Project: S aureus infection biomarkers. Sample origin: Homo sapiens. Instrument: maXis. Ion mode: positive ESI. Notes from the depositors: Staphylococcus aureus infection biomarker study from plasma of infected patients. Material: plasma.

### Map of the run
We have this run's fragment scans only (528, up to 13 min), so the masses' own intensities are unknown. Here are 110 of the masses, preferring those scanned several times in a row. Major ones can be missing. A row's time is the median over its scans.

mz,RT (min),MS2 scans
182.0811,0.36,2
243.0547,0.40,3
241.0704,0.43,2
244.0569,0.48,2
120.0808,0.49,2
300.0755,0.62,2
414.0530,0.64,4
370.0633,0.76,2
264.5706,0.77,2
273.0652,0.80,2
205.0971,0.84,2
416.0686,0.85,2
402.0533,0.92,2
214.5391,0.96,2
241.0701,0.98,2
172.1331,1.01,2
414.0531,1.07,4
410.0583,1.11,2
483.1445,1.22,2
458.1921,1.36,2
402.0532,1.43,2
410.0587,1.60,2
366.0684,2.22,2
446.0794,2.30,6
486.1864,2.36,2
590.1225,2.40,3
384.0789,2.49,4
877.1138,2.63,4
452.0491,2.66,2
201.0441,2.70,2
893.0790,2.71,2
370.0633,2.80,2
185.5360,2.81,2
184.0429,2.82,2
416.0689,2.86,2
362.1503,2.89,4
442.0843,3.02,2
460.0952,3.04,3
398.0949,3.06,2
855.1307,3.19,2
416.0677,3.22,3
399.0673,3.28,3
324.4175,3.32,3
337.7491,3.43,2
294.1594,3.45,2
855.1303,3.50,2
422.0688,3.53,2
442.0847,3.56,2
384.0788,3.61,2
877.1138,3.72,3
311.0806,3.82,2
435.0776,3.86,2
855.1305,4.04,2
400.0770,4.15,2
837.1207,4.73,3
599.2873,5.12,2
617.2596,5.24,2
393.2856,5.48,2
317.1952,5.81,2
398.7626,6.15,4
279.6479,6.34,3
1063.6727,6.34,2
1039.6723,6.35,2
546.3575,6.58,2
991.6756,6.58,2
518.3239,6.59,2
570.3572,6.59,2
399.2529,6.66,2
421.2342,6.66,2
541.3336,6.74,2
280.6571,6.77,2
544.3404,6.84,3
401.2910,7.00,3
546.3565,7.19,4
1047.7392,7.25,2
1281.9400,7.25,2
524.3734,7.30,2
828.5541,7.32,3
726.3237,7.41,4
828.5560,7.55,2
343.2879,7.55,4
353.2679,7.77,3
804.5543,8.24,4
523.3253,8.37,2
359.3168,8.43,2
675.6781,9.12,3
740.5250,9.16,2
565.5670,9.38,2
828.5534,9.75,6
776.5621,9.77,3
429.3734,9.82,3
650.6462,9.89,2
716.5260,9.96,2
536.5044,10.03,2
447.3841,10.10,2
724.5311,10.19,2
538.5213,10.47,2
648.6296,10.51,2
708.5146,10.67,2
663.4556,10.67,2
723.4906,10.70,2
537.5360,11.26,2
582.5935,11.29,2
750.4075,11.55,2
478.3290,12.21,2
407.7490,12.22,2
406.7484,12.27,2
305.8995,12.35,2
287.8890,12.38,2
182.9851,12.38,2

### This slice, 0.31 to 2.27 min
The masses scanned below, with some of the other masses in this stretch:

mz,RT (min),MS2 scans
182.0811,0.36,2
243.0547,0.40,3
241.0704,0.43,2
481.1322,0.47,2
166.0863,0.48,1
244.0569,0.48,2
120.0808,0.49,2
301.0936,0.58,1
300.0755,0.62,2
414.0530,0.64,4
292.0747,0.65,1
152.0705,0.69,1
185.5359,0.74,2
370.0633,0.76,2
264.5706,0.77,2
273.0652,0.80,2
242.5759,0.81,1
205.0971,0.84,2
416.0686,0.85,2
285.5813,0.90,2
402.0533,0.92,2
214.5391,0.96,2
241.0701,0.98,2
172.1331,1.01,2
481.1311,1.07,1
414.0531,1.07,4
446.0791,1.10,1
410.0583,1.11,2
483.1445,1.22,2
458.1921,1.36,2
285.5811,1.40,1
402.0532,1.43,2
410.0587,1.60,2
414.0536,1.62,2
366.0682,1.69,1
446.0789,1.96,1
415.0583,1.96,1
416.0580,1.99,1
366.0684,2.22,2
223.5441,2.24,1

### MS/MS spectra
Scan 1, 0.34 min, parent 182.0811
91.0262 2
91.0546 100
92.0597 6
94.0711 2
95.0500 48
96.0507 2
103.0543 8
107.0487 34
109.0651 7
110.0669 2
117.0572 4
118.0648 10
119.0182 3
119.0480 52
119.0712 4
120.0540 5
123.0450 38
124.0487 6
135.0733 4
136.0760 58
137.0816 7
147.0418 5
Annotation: C9H11NO3, seen as [M+H]+. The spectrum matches Tyrosine, NC(Cc1ccc(O)cc1)C(=O)O (MSI level 2). Alternative with the same formula: 3-Hydroxyphenylalanine (NC(Cc1cccc(O)c1)C(=O)O). Compound class: Carboxylic acids and derivatives.
Peak formulas, by exact mass: 136.0760 C8H10NO+; 123.0450 C7H7O2+; 119.0480 C8H7O+; 118.0648 C8H8N+; 109.0651 C7H9O+; 107.0487 C7H7O+; 103.0543 C8H7+; 95.0500 C6H7O+; 91.0546 C7H7+

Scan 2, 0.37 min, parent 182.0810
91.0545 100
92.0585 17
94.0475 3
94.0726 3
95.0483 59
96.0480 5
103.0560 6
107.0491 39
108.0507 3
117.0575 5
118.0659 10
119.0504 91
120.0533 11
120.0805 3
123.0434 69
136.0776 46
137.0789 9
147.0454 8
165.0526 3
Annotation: C9H11NO3, seen as [M+H]+. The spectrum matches Tyrosine, NC(Cc1ccc(O)cc1)C(=O)O (MSI level 2). Compound class: Organic acids and derivatives > Carboxylic acids and derivatives.
Peak formulas, by exact mass: 147.0454 C9H7O2+; 136.0776 C8H10NO+ tyrosine immonium; 123.0434 C7H7O2+; 119.0504 C8H7O+; 118.0659 C8H8N+; 107.0491 C7H7O+ hydroxybenzyl; 103.0560 C8H7+; 95.0483 C6H7O+ (*c1ccc(O)cc1); 91.0545 C7H7+ benzyl/tropylium

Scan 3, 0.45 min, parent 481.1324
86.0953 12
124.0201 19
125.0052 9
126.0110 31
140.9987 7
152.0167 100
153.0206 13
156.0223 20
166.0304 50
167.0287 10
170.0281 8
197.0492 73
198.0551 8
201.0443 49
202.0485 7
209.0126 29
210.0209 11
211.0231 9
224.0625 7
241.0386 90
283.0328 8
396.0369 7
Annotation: Composition C19H25N6O5S2+; not identified further. Estimated probability 0.99.
Peak formulas, by exact mass: 209.0126 C7H5N4O2S+; 170.0281 C7H8NO2S+; 167.0287 C7H7N2OS+; 156.0223 C5H6N3OS+; 152.0167 C7H6NOS+; 126.0110 C4H4N3S+; 86.0953 C5H12N+

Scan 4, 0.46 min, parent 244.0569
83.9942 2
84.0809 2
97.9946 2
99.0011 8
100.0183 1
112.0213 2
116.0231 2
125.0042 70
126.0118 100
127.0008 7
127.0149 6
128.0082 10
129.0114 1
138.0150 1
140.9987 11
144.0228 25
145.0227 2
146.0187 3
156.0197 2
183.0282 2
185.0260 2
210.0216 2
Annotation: Tentative composition C8H11N4O3S+. The selected precursor is its M+1 isotope peak. Estimated probability 0.64.

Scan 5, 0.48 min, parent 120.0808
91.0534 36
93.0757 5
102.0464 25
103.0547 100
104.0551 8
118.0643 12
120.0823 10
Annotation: Composition C8H10N+; not identified further. Estimated probability 1.00.
Peak formulas, by exact mass: 120.0823 C8H10N+ (precursor); 103.0547 C8H7+; 91.0534 C7H7+

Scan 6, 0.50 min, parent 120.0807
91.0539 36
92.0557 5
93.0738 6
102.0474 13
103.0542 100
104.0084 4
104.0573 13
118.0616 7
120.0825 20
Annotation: Composition C8H10N+; not identified further. Estimated probability 1.00.
Peak formulas, by exact mass: 120.0825 C8H10N+ (precursor); 103.0542 C8H7+; 91.0539 C7H7+

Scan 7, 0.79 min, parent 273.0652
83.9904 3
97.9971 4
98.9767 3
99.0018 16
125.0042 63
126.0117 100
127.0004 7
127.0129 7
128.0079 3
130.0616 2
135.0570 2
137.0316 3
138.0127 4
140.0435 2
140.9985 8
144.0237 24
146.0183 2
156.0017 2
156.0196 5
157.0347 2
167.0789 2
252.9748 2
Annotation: C9H13N4O4S+; most likely C9H12N4O4S as [M+H]+. No structure assigned. Estimated probability 0.95.
Candidates for C9H12N4O4S [M+H]+, with the chance of each: CON=C(C(=O)NC(C)C(=O)O)c1csc(N)n1 (in silico) (0.19); something else (0.81)
Peak formulas, by exact mass: 144.0237 C4H6N3OS+; 126.0117 C4H4N3S+; 99.0018 C3H3N2S+

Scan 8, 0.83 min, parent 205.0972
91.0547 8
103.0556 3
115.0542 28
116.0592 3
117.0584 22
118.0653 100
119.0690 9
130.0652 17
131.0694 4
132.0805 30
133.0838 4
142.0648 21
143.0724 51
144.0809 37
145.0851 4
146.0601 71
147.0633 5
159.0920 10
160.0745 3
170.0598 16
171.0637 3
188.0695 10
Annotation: [M+H]+, C11H12N2O2, NC(Cc1c[nH]c2ccccc12)C(=O)O, Tryptophan [level 2].
Peak formulas, by exact mass: 188.0695 C11H10NO2+; 170.0598 C11H8NO+; 159.0920 C10H11N2+ tryptophan immonium; 146.0601 C9H8NO+; 144.0809 C10H10N+; 142.0648 C10H8N+; 132.0805 C9H10N+ (*Cc1c[nH]c2ccccc12); 130.0652 C9H8N+ indolylmethyl (quinolinium); 118.0653 C8H8N+ (*c1c[nH]c2ccccc12); 115.0542 C9H7+; 91.0547 C7H7+

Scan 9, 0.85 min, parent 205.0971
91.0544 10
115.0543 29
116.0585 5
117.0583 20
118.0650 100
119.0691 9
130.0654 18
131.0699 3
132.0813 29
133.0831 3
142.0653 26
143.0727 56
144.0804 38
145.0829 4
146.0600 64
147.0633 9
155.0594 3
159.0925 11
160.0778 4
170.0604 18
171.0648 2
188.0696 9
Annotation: C11H12N2O2, seen as [M+H]+. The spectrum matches Tryptophan, NC(Cc1c[nH]c2ccccc12)C(=O)O (MSI level 2).
Peak formulas, by exact mass: 188.0696 C11H10NO2+; 170.0604 C11H8NO+; 159.0925 C10H11N2+ tryptophan immonium; 146.0600 C9H8NO+; 144.0804 C10H10N+; 142.0653 C10H8N+; 132.0813 C9H10N+ (*Cc1c[nH]c2ccccc12); 130.0654 C9H8N+ indolylmethyl (quinolinium); 118.0650 C8H8N+ (*c1c[nH]c2ccccc12); 115.0543 C9H7+; 91.0544 C7H7+

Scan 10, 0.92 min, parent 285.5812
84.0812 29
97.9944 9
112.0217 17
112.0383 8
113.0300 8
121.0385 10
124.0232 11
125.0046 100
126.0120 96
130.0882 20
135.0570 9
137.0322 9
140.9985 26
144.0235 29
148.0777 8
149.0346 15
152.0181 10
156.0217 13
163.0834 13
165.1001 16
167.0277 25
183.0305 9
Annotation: Fragments with one fitting formula: 84.0812 C5H10N+. Commonly read as 84.0812 (lysine or pipecolate immonium), though other structures fit. No confident formula. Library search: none.

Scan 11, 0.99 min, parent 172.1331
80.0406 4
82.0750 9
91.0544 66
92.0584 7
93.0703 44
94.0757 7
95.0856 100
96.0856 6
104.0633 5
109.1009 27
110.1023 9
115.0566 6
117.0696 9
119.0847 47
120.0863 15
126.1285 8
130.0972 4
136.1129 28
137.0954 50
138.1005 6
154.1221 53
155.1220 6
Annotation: [M+H]+ of gabapentin (C9H17NO2); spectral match. NCC1(CC(=O)O)CCCCC1.
Peak formulas, by exact mass: 154.1221 C9H16NO+; 137.0954 C9H13O+; 136.1129 C9H14N+; 126.1285 C8H16N+; 119.0847 C9H11+; 109.1009 C8H13+; 95.0856 C7H11+; 93.0703 C7H9+; 91.0544 C7H7+

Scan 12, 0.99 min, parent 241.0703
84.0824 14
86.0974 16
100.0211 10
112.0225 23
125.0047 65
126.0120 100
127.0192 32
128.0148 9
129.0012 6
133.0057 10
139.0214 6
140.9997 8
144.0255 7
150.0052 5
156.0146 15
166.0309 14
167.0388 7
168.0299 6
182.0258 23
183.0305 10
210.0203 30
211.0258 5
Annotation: No confident formula. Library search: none.

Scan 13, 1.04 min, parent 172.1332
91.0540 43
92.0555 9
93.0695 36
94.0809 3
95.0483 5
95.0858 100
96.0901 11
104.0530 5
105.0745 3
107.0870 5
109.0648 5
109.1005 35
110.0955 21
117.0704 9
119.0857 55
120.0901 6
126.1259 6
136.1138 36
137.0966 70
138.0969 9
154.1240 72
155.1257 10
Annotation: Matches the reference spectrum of gabapentin. Formula C9H17NO2, ion [M+H]+, structure NCC1(CC(=O)O)CCCCC1. (Organic acids and derivatives > Carboxylic acids and derivatives).
Peak formulas, by exact mass: 154.1240 C9H16NO+; 137.0966 C9H13O+; 136.1138 C9H14N+; 119.0857 C9H11+; 110.0955 C7H12N+; 109.1005 C8H13+; 95.0858 C7H11+; 93.0695 C7H9+; 91.0540 C7H7+

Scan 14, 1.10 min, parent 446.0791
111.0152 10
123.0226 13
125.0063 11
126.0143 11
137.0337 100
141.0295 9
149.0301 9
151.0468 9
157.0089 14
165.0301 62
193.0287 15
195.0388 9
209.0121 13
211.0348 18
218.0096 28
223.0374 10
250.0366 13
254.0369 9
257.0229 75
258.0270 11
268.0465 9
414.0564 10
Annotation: Ranked ion formulas (unconfirmed): C21H17N3NaO5S+, score 0.67. Assuming C21H17N3NaO5S+: fragment formulas: 414.0564 C20H13N3NaO4S+, 157.0089 C8H6NaS+, 151.0468 C5H8N2NaO2+, 141.0295 C5H5N2O3+, 111.0152 C2H4N2NaO2+. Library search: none.

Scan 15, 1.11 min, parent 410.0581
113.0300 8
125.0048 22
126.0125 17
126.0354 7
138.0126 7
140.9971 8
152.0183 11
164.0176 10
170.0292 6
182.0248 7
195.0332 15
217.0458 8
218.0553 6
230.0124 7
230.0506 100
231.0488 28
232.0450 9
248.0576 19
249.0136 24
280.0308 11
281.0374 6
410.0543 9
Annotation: Ranked ion formulas (unconfirmed): C17H17ClN3O5S+, score 0.09. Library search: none.

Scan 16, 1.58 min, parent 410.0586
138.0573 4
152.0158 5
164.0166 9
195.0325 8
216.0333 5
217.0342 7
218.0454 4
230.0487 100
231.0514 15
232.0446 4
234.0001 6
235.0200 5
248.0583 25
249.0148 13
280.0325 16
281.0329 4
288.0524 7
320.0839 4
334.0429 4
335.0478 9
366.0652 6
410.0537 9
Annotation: Ranked ion formulas (unconfirmed): C14H20NO9S2+, score 0.24. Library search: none.

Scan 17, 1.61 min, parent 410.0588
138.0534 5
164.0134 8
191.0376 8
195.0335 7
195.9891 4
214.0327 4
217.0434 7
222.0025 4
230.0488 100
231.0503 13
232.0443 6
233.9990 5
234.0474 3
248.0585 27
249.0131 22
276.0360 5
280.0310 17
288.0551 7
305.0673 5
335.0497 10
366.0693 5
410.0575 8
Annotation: Ranked ion formulas (unconfirmed): C12H17N3O11P+, score 0.21. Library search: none.

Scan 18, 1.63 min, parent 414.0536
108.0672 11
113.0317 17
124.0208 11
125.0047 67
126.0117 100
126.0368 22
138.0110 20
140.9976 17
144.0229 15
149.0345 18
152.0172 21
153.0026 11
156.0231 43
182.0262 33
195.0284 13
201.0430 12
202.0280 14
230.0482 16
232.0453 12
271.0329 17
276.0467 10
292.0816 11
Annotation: Tentative composition C14H16N5O6S2+. Estimated probability 0.69.
Peak formulas, by exact mass: 182.0262 C8H8NO2S+; 156.0231 C5H6N3OS+; 152.0172 C7H6NOS+; 149.0345 C7H5N2O2+; 144.0229 C4H6N3OS+; 138.0110 C5H4N3S+; 126.0368 C6H8NS+; 126.0117 C4H4N3S+; 124.0208 C6H6NS+; 108.0672 C3H10NO3+

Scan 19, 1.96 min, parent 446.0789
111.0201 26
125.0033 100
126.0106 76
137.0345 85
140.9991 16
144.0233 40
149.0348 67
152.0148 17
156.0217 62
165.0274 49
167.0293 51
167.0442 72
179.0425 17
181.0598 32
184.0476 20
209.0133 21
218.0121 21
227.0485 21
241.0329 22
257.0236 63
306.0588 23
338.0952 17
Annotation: C15H20N5O7S2+; most likely C15H19N5O7S2 as [M+H]+. No structure assigned. Estimated probability 0.85.
Peak formulas, by exact mass: 257.0236 C9H9N2O5S+; 227.0485 C9H11N2O3S+; 156.0217 C5H6N3OS+; 149.0348 C7H5N2O2+; 144.0233 C4H6N3OS+; 137.0345 C6H5N2O2+; 111.0201 C4H3N2O2+

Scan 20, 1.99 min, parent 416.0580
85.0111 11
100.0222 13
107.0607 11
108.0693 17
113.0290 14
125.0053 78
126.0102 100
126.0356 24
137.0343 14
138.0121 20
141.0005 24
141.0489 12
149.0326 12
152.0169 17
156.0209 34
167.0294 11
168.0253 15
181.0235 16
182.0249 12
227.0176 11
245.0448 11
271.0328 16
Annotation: Ranked ion formulas (unconfirmed): C15H18N3O7S2+, score 0.20. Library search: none.

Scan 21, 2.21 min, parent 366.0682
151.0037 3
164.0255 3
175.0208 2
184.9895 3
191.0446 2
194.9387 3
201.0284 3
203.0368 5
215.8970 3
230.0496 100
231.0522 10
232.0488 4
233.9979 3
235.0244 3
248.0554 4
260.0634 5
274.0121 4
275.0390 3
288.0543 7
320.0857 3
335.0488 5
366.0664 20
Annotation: Ranked ion formulas (unconfirmed): C13H20NO7S2+, score 0.12. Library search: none.

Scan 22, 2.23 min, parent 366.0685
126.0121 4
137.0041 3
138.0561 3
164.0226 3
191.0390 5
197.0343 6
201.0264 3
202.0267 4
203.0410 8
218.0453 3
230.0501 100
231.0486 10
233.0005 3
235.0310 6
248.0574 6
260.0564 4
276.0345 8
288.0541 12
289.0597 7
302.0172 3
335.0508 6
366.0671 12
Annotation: Ranked ion formulas (unconfirmed): C16H17ClN3O3S+, score 0.09. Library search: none.

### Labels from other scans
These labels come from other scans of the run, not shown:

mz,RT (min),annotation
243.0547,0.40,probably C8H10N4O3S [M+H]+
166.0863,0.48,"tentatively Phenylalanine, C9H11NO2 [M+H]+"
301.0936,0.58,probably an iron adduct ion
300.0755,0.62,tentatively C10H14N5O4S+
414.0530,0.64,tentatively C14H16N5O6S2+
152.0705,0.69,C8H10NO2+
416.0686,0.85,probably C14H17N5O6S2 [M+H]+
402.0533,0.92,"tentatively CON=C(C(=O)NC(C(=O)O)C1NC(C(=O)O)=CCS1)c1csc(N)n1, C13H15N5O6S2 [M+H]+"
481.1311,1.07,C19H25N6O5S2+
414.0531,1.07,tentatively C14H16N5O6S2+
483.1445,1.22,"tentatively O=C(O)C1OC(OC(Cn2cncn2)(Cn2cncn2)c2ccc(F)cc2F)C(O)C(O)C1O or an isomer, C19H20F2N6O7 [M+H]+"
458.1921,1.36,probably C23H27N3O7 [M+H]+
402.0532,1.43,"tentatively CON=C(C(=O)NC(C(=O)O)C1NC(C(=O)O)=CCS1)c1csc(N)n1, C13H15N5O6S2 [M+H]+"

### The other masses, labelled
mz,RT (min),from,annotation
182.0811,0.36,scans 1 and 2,"putatively Tyrosine or an isomer, C9H11NO3 [M+H]+"
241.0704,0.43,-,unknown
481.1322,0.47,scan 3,C19H25N6O5S2+
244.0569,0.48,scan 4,perhaps an isotope peak of C8H11N4O3S+
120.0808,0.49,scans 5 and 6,C8H10N+
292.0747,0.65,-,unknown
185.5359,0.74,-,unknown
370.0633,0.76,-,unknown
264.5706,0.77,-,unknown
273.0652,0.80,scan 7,probably C9H12N4O4S [M+H]+
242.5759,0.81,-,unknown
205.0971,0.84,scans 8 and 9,"putatively Tryptophan, C11H12N2O2 [M+H]+"
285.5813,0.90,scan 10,unknown
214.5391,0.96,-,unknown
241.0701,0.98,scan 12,unknown
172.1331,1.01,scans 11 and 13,"putatively gabapentin, C9H17NO2 [M+H]+"
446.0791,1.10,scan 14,unknown
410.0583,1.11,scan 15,unknown
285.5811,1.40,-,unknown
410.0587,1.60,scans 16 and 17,unknown
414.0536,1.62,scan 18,tentatively C14H16N5O6S2+
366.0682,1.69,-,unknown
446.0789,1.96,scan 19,probably C15H19N5O7S2 [M+H]+
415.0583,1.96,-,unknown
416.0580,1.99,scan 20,unknown
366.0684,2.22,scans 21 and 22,unknown
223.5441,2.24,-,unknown